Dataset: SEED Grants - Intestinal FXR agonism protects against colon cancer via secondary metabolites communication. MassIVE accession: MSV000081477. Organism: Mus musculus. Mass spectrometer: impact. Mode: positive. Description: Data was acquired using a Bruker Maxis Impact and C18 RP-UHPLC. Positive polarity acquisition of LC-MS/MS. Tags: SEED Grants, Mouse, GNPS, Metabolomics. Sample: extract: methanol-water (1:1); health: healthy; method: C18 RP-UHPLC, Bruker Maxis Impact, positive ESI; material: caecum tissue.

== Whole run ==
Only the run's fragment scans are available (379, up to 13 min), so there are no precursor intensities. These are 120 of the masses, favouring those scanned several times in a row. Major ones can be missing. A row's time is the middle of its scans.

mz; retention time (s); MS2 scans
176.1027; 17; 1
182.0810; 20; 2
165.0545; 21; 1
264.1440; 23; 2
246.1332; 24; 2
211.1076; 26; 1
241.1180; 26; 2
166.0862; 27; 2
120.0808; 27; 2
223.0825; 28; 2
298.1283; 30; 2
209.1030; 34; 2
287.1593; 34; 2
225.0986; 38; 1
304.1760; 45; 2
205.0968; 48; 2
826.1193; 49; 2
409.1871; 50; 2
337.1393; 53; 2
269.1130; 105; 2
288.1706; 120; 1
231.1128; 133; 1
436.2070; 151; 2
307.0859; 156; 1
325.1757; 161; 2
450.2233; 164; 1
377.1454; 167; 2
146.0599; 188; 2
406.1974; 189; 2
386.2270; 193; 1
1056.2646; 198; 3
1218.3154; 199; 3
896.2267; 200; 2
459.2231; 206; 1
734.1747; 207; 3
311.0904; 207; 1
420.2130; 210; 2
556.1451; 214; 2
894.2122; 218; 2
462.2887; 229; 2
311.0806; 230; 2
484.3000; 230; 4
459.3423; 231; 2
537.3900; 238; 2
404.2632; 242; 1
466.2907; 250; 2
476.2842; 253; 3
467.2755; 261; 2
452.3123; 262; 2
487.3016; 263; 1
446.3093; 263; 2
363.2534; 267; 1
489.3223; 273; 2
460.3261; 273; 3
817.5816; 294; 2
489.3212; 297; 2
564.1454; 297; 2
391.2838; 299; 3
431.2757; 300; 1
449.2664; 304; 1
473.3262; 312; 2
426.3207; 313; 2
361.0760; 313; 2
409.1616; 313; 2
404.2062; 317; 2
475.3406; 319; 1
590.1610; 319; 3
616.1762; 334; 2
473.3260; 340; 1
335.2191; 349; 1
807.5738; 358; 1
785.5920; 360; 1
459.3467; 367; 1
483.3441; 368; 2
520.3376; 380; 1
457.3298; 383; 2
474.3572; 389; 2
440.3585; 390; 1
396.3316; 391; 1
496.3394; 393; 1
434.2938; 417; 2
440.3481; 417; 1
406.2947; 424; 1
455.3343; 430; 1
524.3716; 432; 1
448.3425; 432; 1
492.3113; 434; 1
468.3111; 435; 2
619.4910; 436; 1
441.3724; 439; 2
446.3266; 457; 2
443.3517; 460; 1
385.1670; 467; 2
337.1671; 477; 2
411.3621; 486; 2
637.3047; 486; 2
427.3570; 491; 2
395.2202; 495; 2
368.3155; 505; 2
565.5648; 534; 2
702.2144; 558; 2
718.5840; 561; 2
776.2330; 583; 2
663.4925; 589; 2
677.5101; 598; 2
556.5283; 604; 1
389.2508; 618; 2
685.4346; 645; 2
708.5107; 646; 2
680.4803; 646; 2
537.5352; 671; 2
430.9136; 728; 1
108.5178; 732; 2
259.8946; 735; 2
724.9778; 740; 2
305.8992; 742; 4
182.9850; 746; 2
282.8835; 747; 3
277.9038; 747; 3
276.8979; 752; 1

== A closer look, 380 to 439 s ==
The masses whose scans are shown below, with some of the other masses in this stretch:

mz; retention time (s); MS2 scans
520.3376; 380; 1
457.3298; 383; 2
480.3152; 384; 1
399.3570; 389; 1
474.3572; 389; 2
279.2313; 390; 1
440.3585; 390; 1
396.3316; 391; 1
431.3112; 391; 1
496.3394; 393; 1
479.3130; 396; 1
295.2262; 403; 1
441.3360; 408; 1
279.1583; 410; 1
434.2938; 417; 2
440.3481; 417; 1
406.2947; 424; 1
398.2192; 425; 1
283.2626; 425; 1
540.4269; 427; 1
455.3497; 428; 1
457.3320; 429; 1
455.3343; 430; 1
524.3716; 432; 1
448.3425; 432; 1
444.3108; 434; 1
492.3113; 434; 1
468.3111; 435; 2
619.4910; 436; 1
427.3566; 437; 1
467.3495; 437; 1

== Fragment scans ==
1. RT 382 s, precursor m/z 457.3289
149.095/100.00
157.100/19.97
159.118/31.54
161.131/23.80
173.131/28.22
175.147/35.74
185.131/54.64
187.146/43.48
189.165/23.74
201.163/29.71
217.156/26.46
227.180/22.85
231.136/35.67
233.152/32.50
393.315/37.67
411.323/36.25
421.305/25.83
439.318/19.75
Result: Composition C29H45O4+; not identified further. A better scan would help confirm this.

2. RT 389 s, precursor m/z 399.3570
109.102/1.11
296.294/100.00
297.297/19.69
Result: Likely pendecamaine, CCCCCCCCCCCCCCCC(=O)NCCC[N+](C)(C)CC(=O)[O-] or a close isomer (C23H46N2O3, [M+H]+).
Assigned peaks:
  296.294 C19H38NO+

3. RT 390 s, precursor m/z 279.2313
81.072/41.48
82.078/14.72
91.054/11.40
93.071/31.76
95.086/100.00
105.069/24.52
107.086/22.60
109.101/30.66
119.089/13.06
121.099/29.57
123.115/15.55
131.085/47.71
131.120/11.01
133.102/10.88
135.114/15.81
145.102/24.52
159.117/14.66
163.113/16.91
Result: Composition C18H31O2+; not identified further. A better scan would help confirm this.
Assigned peaks:
  91.054 C7H7+
  95.086 C7H11+
  105.069 C8H9+
  107.086 C8H11+
  109.101 C8H13+
  131.085 C10H11+

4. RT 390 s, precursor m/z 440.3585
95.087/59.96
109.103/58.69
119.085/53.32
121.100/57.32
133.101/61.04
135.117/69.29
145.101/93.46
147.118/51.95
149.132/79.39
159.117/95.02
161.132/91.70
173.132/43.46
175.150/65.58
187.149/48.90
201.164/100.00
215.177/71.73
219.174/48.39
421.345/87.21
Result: Composition C30H47O2+; not identified further. The selected precursor is its M+1 isotope peak.

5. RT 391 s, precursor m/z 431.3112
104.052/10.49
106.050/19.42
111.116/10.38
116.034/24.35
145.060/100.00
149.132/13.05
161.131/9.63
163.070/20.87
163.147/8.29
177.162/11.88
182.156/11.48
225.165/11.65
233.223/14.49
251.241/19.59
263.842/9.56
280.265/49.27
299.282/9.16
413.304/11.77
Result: Tentative composition C22H43N2O6+. A better scan would help confirm this.
Assigned peaks:
  106.050 C3H8NO3+
  111.116 C8H15+
  116.034 C4H6NO3+
  145.060 C5H9N2O3+
  149.132 C11H17+
  163.147 C12H19+

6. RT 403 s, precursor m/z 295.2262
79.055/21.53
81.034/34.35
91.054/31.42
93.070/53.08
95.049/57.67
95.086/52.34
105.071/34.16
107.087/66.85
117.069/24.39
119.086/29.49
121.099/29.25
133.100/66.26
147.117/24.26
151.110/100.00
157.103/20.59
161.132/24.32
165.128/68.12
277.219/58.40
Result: Ion C18H31O3+, likely [M+H]+ of C18H30O3; structure open. A better scan would help confirm this.
Assigned peaks:
  79.055 C6H7+
  91.054 C7H7+
  93.070 C7H9+
  95.049 C6H7O+
  95.086 C7H11+
  117.069 C9H9+
  119.086 C9H11+
  133.100 C10H13+
  147.117 C11H15+
  161.132 C12H17+
  165.128 C11H17O+

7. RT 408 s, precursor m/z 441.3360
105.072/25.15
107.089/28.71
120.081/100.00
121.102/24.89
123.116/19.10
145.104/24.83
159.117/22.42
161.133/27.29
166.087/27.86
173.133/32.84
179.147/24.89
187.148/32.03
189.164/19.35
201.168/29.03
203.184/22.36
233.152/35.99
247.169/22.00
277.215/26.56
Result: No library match. No confident formula. Fragments with one fitting formula: 173.133 C13H17+, 161.133 C12H17+, 159.117 C12H15+, 120.081 C8H10N+.

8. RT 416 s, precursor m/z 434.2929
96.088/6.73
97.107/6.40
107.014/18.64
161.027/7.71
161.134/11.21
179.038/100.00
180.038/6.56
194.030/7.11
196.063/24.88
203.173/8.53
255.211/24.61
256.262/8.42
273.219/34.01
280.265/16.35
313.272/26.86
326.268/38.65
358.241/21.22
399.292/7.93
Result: Composition C22H44NO5S+; not identified further. A better scan would help confirm this.

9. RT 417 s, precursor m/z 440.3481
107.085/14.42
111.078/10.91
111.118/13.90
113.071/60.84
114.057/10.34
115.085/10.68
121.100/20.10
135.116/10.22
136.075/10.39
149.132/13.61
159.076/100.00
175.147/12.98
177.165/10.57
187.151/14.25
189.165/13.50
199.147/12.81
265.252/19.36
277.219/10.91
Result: Ion C24H46N3O4+, likely [M+H]+ of C24H45N3O4; structure open.
Assigned peaks:
  107.085 C8H11+
  113.071 C5H9N2O+
  115.085 C5H11N2O+
  121.100 C9H13+
  135.116 C10H15+
  136.075 C8H10NO+
  149.132 C11H17+
  159.076 C6H11N2O3+
  175.147 C13H19+
  265.252 C18H33O+

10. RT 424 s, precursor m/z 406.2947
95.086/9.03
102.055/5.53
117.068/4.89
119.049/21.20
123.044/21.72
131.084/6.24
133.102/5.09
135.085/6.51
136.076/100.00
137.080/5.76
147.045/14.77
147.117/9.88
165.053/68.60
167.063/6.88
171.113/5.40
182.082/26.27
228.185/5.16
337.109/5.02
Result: Tentatively Tyr-C15:0, CCCCCCCCCCCCCCC(=O)NC(Cc1ccc(O)cc1)C(=O)O or a related isomer (C24H39NO4, [M+H]+). A better scan would help confirm this.
Assigned peaks:
  95.086 C7H11+
  102.055 C4H8NO2+
  119.049 C8H7O+
  123.044 C7H7O2+
  136.076 C8H10NO+
  147.117 C11H15+
  165.053 C9H9O3+
Possible structures for C24H39NO4 [M+H]+ (probability):
  Tyr-C15:0, CCCCCCCCCCCCCCC(=O)NC(Cc1ccc(O)cc1)C(=O)O (0.18)
  methyl 3-(4-hydroxyphenyl)-2-(tetradecanoylamino)propanoate, CCCCCCCCCCCCCC(=O)NC(Cc1ccc(O)cc1)C(=O)OC (0.06)
  not listed (0.76)

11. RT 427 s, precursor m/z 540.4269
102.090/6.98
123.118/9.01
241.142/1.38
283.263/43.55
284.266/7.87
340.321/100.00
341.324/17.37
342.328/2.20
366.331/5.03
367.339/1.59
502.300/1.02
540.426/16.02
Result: Ion C31H58NO6+, likely [M+H]+ of C31H57NO6; structure open.
Assigned peaks:
  102.090 C5H12NO+
  283.263 C18H35O2+
  340.321 C21H42NO2+
  540.426 C31H58NO6+ precursor
Possible structures for C31H57NO6 [M+H]+ (probability):
  CCCCCCCCCCCCCCCC(=O)OCCN1C(C)(C)CC(OC(=O)CCC(=O)O)CC1(C)C (in silico) (0.23)
  not listed (0.77)

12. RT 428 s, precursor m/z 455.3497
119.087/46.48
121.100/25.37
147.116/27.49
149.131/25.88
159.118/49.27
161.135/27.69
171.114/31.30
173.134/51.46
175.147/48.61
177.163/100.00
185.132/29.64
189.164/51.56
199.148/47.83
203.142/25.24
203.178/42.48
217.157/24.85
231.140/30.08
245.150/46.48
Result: Composition C30H47O3+; not identified further. A better scan would help confirm this.

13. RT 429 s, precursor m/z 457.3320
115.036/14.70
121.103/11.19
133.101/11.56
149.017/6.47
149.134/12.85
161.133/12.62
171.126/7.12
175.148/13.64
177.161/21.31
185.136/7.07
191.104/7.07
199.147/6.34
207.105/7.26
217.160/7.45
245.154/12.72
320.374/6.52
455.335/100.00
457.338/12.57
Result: Tentative composition C29H45O4+. A better scan would help confirm this. Much of the strong signal is not assigned to this ion.

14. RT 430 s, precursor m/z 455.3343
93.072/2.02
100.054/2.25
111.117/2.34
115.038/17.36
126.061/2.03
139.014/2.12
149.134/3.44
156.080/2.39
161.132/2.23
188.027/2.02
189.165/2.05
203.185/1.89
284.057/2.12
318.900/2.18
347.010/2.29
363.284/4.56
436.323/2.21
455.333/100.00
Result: Tentative composition C24H48NaO6+. A better scan would help confirm this.

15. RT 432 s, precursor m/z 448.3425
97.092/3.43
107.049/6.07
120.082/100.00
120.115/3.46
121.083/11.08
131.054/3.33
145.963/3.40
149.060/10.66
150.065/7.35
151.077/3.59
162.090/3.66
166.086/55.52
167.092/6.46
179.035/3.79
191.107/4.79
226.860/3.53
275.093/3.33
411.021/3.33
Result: Composition C27H46NO4+; not identified further. A better scan would help confirm this.

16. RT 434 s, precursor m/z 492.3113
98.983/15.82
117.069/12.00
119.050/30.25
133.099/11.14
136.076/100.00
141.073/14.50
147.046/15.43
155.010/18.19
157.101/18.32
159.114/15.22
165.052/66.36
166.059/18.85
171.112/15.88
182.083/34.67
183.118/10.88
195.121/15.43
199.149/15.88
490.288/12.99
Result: Composition C31H42NO4+; not identified further. Much of the strong signal is not assigned to this ion.

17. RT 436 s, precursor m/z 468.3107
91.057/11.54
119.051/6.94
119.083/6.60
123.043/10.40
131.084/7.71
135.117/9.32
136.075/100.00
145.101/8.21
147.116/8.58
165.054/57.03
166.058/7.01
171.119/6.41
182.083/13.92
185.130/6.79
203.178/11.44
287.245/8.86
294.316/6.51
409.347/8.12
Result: Likely the lipid FA 20:4 amide of tyrosine (C29H41NO4, [M+H]+). A better scan would help confirm this.
Assigned peaks:
  135.117 C10H15+
  136.075 C8H10NO+
  145.101 C11H13+
  147.116 C11H15+
  165.054 C9H9O3+

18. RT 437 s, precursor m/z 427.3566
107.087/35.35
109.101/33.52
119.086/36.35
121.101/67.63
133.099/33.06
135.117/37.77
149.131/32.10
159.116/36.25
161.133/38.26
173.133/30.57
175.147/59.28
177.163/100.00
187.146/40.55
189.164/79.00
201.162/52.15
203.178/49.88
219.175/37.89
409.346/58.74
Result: Composition C29H47O2+; not identified further. A better scan would help confirm this.
Assigned peaks:
  109.101 C8H13+
  119.086 C9H11+
  121.101 C9H13+
  135.117 C10H15+
  159.116 C12H15+
  161.133 C12H17+
  175.147 C13H19+
  177.163 C13H21+
  189.164 C14H21+
  409.346 C29H45O+

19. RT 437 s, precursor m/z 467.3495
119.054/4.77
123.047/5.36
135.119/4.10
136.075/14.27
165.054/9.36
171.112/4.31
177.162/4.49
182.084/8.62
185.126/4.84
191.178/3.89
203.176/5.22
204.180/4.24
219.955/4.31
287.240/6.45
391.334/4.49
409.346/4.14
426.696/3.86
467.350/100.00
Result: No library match. No confident formula.

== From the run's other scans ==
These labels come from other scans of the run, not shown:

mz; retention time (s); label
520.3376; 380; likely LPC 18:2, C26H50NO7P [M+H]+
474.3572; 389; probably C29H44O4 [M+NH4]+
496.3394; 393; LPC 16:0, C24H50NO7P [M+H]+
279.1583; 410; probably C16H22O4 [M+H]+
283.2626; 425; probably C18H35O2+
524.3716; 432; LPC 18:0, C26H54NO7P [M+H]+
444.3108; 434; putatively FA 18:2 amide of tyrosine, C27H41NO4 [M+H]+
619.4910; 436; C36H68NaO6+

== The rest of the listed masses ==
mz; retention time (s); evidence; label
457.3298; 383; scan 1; probably C29H45O4+
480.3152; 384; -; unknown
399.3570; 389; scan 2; likely pendecamaine or an isomer, C23H46N2O3 [M+H]+, usually a lab contaminant
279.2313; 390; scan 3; probably C18H31O2+
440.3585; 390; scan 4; perhaps an isotope peak of C30H47O2+
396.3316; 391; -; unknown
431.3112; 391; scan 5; tentatively C22H43N2O6+
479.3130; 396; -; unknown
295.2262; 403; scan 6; probably C18H30O3 [M+H]+
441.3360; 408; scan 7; unknown
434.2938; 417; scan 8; probably C22H44NO5S+
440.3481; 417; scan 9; probably C24H45N3O4 [M+H]+
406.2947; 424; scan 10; tentatively Tyr-C15:0 or an isomer, C24H39NO4 [M+H]+
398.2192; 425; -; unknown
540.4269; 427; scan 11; probably C31H57NO6 [M+H]+
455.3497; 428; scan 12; probably C30H47O3+
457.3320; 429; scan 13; tentatively C29H45O4+ (the spectrum may be mixed)
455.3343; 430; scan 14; tentatively C24H48NaO6+
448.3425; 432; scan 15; probably C27H46NO4+
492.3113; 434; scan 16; probably C31H42NO4+ (the spectrum may be mixed)
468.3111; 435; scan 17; likely FA 20:4 amide of tyrosine, C29H41NO4 [M+H]+
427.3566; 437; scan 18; probably C29H47O2+
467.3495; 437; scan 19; unknown